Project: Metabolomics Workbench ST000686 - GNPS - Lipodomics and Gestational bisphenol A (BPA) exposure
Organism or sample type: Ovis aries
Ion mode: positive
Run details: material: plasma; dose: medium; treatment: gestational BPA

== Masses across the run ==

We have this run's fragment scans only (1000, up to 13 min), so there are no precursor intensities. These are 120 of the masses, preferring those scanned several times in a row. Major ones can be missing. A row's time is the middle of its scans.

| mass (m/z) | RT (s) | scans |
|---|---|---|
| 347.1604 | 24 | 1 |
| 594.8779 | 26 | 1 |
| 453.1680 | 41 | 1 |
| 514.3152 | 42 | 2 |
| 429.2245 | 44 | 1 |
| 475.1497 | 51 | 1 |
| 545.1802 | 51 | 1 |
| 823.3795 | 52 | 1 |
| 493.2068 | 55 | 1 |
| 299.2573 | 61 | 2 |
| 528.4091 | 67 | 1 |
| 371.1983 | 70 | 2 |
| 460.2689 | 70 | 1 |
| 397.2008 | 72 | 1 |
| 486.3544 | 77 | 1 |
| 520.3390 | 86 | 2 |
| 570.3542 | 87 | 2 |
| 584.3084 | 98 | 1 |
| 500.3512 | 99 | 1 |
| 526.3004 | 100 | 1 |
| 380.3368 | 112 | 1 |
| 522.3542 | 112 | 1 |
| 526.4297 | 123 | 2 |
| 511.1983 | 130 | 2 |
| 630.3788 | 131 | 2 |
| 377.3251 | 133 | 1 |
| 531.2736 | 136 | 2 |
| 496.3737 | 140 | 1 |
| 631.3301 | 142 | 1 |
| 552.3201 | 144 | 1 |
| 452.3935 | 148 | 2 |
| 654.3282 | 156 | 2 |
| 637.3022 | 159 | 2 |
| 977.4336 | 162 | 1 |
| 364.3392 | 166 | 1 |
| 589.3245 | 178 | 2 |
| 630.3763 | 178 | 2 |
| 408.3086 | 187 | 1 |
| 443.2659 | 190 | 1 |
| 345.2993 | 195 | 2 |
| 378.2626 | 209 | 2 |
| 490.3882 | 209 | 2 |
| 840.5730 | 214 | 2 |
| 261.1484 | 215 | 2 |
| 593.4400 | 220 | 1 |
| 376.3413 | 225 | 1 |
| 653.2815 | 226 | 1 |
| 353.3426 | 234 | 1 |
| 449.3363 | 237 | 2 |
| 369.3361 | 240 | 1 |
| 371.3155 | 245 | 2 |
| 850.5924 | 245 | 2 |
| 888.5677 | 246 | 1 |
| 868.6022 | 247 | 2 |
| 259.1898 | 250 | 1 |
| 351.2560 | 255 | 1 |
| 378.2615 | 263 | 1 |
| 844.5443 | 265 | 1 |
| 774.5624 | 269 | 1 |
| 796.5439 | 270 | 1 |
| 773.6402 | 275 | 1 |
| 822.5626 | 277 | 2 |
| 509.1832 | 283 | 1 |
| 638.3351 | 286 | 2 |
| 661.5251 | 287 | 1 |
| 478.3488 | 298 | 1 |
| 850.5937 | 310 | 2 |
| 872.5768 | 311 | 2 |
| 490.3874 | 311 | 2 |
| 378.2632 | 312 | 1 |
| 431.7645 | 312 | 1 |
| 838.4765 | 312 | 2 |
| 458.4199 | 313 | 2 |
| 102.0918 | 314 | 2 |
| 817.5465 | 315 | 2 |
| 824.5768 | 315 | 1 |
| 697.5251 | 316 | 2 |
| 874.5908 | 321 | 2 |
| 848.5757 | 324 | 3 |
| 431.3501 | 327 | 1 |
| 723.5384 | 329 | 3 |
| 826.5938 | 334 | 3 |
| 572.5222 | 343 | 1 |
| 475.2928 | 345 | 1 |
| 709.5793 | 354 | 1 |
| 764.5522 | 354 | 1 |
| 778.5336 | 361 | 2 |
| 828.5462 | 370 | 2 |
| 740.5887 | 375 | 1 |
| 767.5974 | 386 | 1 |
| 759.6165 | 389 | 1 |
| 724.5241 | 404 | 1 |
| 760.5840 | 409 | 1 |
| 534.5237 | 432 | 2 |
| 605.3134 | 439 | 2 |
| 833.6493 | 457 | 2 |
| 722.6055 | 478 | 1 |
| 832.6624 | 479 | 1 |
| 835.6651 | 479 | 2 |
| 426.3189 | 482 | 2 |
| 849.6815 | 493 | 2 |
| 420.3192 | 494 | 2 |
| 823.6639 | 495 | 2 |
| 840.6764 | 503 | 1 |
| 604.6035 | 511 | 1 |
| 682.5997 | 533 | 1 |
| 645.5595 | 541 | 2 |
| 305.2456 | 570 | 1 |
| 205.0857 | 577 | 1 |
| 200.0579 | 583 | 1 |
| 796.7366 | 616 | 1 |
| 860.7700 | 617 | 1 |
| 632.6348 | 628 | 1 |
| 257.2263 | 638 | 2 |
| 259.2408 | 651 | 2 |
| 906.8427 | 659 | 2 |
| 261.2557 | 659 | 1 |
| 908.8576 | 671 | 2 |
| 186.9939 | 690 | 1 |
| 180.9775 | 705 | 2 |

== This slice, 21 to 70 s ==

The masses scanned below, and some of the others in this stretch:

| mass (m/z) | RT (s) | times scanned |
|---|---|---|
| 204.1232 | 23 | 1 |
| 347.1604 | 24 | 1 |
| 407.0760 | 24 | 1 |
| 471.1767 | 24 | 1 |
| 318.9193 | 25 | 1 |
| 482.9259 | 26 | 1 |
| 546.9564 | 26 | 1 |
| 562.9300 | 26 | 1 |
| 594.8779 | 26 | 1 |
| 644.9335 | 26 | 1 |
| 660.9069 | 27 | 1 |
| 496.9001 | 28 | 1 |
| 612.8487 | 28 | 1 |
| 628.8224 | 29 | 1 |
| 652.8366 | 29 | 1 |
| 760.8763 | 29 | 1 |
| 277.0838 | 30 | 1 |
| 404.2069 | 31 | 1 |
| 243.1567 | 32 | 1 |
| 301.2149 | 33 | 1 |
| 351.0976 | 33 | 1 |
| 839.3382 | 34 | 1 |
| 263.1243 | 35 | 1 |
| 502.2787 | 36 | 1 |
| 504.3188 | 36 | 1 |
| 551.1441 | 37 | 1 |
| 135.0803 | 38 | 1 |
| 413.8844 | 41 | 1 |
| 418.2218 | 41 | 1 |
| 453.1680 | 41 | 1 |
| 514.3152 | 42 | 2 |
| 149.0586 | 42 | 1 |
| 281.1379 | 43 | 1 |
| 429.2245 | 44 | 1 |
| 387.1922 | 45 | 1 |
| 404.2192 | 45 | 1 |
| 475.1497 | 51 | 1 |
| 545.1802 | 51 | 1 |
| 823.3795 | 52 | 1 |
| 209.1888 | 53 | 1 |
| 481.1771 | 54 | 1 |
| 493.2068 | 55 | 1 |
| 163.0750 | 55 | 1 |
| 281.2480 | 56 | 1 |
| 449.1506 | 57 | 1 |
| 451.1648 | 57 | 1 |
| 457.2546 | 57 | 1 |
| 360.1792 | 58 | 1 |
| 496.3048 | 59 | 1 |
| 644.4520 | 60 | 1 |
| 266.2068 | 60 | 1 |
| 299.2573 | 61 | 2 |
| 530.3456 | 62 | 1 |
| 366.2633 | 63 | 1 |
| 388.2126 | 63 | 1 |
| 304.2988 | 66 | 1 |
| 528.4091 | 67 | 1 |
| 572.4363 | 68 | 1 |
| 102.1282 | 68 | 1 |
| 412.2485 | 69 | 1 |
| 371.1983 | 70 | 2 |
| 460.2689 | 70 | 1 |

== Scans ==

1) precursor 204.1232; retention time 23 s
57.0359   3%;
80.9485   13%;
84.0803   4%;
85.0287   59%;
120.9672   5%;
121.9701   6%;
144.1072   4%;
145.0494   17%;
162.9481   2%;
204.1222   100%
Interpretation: Composition C9H18NO4+; not identified further.
Fragment ions: 84.0803 C5H10N+; 85.0287 C4H5O2+; 145.0494 C6H9O4+ (loss of C3H9N); 204.1222 C9H18NO4+ (precursor)

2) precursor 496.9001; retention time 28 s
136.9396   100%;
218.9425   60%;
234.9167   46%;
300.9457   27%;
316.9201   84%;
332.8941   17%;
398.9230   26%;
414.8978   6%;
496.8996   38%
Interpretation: Reads as inorganic or metal-containing ion.

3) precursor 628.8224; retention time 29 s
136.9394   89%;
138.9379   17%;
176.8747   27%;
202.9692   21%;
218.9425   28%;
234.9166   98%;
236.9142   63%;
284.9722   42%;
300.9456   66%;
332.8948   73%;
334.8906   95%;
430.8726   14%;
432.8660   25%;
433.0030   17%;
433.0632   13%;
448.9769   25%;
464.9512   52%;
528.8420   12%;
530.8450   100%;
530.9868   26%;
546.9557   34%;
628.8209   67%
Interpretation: Reads as inorganic or metal-containing ion.

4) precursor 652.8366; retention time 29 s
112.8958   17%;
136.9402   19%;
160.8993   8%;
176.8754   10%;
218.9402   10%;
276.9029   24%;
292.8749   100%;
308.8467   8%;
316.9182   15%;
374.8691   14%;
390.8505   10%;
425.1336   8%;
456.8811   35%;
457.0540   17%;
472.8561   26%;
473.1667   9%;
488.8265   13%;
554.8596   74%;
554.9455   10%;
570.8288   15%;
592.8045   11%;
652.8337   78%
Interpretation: Reads as inorganic or metal-containing ion.

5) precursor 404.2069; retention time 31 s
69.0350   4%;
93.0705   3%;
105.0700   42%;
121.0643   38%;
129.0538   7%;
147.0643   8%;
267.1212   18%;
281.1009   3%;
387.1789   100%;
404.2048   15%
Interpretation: C22H30NO6+; most likely C22H26O6 as [M+NH4]+. No structure assigned.
Ranked candidates for C22H26O6 [M+NH4]+: Cc1ccc(C2OC3COC(c4ccc(C)cc4)OC3C(C(O)CO)O2)cc1: 0.47; Cc1cccc(C2OC3COC(c4cccc(C)c4)OC3C(C(O)CO)O2)c1: 0.06; Cc1ccccc1C1OC2COC(c3ccccc3C)OC2C(C(O)CO)O1: 0.05; Cc1ccc(C2OCC(C3OC(c4ccc(C)cc4)OC3C(O)CO)O2)cc1: 0.04; not listed: 0.38
Fragment ions: 105.0700 C8H9+; 121.0643 C8H9O+; 129.0538 C6H9O3+; 147.0643 C6H11O4+; 267.1212 C14H19O5+; 387.1789 C22H27O6+ (loss of NH3); 404.2048 C22H30NO6+ (precursor)

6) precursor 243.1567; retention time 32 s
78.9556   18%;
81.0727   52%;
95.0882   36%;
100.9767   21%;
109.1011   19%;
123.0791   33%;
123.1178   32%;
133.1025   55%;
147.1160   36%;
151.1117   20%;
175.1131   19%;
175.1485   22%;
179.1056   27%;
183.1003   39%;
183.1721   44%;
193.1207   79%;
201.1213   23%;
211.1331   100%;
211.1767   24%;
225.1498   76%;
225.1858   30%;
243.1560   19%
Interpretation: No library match. No confident formula.

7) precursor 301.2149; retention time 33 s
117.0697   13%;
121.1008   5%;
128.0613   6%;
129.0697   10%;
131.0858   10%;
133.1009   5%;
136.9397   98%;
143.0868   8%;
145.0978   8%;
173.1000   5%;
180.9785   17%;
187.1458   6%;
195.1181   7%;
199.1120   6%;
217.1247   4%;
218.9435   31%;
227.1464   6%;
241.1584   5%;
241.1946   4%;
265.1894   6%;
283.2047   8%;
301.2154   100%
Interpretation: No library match. No confident formula. Low-mass fragments fit 133.1009 C10H13+, 131.0858 C10H11+, 129.0697 C10H9+, 117.0697 C9H9+.

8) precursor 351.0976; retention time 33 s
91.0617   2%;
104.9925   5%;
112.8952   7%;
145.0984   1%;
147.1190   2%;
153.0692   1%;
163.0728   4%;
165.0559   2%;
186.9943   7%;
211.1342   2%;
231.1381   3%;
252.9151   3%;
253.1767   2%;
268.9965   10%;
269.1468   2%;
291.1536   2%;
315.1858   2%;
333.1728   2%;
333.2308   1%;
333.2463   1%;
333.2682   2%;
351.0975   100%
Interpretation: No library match. No confident formula.

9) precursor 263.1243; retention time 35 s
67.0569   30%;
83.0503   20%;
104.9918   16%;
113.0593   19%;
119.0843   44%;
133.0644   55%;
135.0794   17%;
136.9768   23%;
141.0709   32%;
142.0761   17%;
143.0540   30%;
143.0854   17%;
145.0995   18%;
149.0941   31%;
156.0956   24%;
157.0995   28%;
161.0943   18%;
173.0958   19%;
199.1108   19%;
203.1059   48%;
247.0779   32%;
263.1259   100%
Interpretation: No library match. No confident formula. Low-mass fragments fit 119.0843 C9H11+.

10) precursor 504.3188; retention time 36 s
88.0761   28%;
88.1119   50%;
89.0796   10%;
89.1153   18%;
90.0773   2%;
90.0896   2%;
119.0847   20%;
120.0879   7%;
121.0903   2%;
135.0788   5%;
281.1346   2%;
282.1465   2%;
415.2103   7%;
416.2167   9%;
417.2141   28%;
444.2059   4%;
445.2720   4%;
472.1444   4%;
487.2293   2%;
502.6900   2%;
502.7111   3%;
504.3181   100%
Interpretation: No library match. No confident formula. Low-mass fragments fit 119.0847 C9H11+, 88.1119 C5H14N+, 88.0761 C4H10NO+.

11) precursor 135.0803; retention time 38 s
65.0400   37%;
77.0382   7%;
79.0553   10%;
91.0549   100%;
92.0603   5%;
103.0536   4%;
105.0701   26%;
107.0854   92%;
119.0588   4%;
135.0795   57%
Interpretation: C9H11O+; most likely C9H10O as [M+H]+. No structure assigned. Likely class: Benzene and substituted derivatives.
Ranked candidates for C9H10O [M+H]+: 3,4-Dimethylbenzaldehyde, Cc1ccc(C=O)cc1C: 0.10; 2,4-Dimethylbenzaldehyde, Cc1ccc(C=O)c(C)c1: 0.10; not listed: 0.80
Fragment ions: 77.0382 C6H5+ (loss of C3H6O); 91.0549 C7H7+ (loss of C2H4O); 103.0536 C8H7+ (loss of CH4O); 105.0701 C8H9+ (loss of CH2O); 107.0854 C8H11+ (loss of CO); 135.0795 C9H11O+ (precursor)

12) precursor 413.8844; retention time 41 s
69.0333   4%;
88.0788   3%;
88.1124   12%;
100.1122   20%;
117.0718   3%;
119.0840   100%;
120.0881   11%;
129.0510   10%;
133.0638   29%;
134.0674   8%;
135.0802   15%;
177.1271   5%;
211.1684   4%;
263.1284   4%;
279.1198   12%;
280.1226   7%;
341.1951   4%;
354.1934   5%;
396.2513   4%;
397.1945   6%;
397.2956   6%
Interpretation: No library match. No confident formula. Low-mass fragments fit 100.1122 C6H14N+, 88.1124 C5H14N+.

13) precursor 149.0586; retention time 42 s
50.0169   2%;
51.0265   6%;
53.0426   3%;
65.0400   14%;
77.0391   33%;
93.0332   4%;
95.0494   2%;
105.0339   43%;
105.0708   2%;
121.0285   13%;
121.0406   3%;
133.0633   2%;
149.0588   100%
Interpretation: Composition C9H9O2+; not identified further.
Ranked candidates: 2-Hydroxyethyl benzoate, O=C(OCCO)c1ccccc1 as [M+H-H2O]+: 0.39; 2-phenyl-1,3-dioxolan-2-ol, OC1(c2ccccc2)OCCO1 as [M+H-H2O]+: 0.06; Vinyl benzoate, C=COC(=O)c1ccccc1 as [M+H]+: 0.06; Cinnamic acid, O=C(O)C=Cc1ccccc1 as [M+H]+: 0.04; not listed: 0.45
Fragment ions: 77.0391 C6H5+ (loss of C3H4O2); 93.0332 C6H5O+ (loss of C3H4O); 95.0494 C6H7O+ (loss of C3H2O); 105.0339 C7H5O+ (loss of C2H4O); 121.0285 C7H5O2+ (loss of C2H4); 149.0588 C9H9O2+ (precursor)

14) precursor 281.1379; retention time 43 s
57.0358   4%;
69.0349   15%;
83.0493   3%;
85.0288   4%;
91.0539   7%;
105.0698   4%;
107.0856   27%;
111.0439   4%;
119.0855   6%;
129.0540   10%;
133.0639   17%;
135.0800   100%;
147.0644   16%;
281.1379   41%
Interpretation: Composition C15H21O5+; not identified further.
Fragment ions: 85.0288 C4H5O2+; 91.0539 C7H7+; 105.0698 C8H9+; 107.0856 C8H11+; 119.0855 C9H11+; 129.0540 C6H9O3+; 133.0639 C9H9O+; 135.0800 C9H11O+; 147.0644 C6H11O4+; 281.1379 C15H21O5+ (precursor)

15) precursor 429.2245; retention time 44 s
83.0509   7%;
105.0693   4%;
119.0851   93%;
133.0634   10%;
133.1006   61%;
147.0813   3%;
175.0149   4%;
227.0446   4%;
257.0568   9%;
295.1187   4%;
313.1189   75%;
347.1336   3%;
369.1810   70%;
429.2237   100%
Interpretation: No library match. No confident formula. Low-mass fragments fit 133.1006 C10H13+, 119.0851 C9H11+.

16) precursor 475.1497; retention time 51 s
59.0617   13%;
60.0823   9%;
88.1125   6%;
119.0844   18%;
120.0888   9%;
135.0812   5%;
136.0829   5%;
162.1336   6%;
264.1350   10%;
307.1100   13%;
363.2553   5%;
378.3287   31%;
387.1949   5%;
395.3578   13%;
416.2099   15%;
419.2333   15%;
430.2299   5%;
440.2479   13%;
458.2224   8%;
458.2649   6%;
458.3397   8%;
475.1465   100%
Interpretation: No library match. No confident formula. Low-mass fragments fit 119.0844 C9H11+, 88.1125 C5H14N+.

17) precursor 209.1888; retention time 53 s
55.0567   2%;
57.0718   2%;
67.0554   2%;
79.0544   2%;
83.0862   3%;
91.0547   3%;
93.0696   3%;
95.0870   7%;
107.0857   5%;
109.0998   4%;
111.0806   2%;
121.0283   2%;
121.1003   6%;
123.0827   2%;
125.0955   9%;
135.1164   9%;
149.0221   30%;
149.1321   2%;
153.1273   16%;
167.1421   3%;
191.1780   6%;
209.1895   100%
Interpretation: C14H25O+; most likely C14H24O as [M+H]+. No structure assigned.
Fragment ions: 79.0544 C6H7+; 83.0862 C6H11+; 91.0547 C7H7+; 93.0696 C7H9+; 107.0857 C8H11+; 109.0998 C8H13+; 111.0806 C7H11O+ (loss of C7H14); 121.1003 C9H13+ (loss of C5H12O); 125.0955 C8H13O+ (loss of C6H12); 135.1164 C10H15+ (loss of C4H10O); 149.1321 C11H17+ (loss of C3H8O); 153.1273 C10H17O+ (loss of C4H8); 167.1421 C11H19O+ (loss of C3H6); 191.1780 C14H23+ (loss of H2O); 209.1895 C14H25O+ (precursor)

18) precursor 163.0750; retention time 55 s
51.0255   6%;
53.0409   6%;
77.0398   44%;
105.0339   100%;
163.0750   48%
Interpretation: Best ion formula, uncertain: C10H11O2+. This spectrum alone may not be enough to confirm it.
Ranked candidates for C10H10O2 [M+H]+: Allyl benzoate, C=CCOC(=O)c1ccccc1: 0.23; Benzoylacetone, CC(=O)CC(=O)c1ccccc1: 0.05; cyclopropyl benzoate, O=C(OC1CC1)c1ccccc1: 0.03; not listed: 0.69
Fragment ions: 105.0339 C7H5O+ (loss of C3H6O); 163.0750 C10H11O2+ (precursor)

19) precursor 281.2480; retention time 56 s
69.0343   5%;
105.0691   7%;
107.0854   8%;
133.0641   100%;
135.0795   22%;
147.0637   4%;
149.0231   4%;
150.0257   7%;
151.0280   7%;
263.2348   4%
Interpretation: Level 4: C18H33O2+.
Fragment ions: 69.0343 C4H5O+; 105.0691 C8H9+; 107.0854 C8H11+; 135.0795 C9H11O+; 263.2348 C18H31O+ (loss of H2O)

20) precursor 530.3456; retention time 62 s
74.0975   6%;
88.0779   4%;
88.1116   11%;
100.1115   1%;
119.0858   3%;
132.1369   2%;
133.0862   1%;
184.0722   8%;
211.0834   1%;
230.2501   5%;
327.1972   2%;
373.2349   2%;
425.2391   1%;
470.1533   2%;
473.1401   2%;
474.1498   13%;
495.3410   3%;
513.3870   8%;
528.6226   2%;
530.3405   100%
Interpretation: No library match. No confident formula. Low-mass fragments fit 133.0862 C6H13O3+, 132.1369 C7H18NO+, 119.0858 C9H11+, 100.1115 C6H14N+, 88.1116 C5H14N+.

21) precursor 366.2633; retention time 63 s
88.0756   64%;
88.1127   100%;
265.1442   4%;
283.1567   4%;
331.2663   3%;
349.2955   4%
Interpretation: Best ion formula, uncertain: C21H36NO4+.
Fragment ions: 88.0756 C4H10NO+; 88.1127 C5H14N+

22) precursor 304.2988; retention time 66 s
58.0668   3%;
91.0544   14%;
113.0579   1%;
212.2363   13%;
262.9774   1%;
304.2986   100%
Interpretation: [M]+ of C21H38N: Benzododecinium, CCCCCCCCCCCC[N+](C)(C)Cc1ccccc1, or an isomer much like it. Likely class: Benzene and substituted derivatives.
Fragment ions: 91.0544 C7H7+; 212.2363 C14H30N+ (loss of C7H8); 304.2986 C21H38N+ (precursor)

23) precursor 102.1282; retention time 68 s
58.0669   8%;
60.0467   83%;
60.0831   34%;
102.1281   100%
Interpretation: Best ion formula, uncertain: C6H16N+.

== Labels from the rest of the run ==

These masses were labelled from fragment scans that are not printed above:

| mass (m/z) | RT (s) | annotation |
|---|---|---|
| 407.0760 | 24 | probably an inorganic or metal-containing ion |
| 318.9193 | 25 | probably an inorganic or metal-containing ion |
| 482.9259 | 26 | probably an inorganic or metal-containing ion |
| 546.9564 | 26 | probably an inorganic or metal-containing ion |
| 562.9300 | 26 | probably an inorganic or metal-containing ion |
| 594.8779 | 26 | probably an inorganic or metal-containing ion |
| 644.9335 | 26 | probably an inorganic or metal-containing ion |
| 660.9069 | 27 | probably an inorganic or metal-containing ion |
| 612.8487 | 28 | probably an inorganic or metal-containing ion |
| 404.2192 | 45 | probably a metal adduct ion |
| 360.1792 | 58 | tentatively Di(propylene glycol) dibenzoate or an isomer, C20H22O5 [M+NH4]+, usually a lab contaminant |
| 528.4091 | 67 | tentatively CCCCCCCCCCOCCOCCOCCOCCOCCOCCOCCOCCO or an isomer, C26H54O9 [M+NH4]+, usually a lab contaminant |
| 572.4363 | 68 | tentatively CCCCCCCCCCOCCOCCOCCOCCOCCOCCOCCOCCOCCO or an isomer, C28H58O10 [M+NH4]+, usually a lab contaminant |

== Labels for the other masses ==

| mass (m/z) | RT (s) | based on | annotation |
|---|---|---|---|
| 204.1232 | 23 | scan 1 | C9H18NO4+ |
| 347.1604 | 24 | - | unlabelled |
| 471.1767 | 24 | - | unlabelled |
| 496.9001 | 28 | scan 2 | probably an inorganic or metal-containing ion |
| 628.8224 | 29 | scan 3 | probably an inorganic or metal-containing ion |
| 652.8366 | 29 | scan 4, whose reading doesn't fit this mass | unlabelled |
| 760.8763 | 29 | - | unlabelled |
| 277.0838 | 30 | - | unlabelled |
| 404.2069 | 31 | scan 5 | probably C22H26O6 [M+NH4]+ |
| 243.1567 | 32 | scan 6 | unlabelled |
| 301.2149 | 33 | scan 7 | unlabelled |
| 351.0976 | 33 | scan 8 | unlabelled |
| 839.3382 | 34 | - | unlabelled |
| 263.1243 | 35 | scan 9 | unlabelled |
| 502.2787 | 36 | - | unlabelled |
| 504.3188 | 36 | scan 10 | unlabelled |
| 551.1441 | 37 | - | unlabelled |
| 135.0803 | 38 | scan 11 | probably C9H10O [M+H]+ |
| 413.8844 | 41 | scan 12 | unlabelled |
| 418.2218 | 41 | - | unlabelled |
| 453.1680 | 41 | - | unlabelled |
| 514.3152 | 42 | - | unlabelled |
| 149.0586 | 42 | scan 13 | C9H9O2+ |
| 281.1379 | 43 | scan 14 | C15H21O5+ |
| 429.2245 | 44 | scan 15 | unlabelled |
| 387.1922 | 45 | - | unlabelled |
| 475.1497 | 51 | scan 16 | unlabelled |
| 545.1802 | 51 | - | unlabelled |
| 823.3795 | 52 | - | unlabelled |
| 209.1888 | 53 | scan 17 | probably C14H24O [M+H]+ |
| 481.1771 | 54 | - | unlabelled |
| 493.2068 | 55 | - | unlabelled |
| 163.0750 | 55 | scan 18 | tentatively C10H11O2+ |
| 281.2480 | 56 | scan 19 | C18H33O2+ |
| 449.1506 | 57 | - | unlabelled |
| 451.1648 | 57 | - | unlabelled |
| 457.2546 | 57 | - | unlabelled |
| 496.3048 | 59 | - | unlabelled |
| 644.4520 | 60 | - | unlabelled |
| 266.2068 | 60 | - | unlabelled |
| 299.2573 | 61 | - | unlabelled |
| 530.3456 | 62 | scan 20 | unlabelled |
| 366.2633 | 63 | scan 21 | tentatively C21H36NO4+ |
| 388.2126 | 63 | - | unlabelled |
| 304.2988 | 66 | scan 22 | Benzododecinium or an isomer, C21H38N [M]+, usually a lab contaminant |
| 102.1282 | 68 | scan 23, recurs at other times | tentatively C6H16N+ (perhaps background, or a peak's tail) |
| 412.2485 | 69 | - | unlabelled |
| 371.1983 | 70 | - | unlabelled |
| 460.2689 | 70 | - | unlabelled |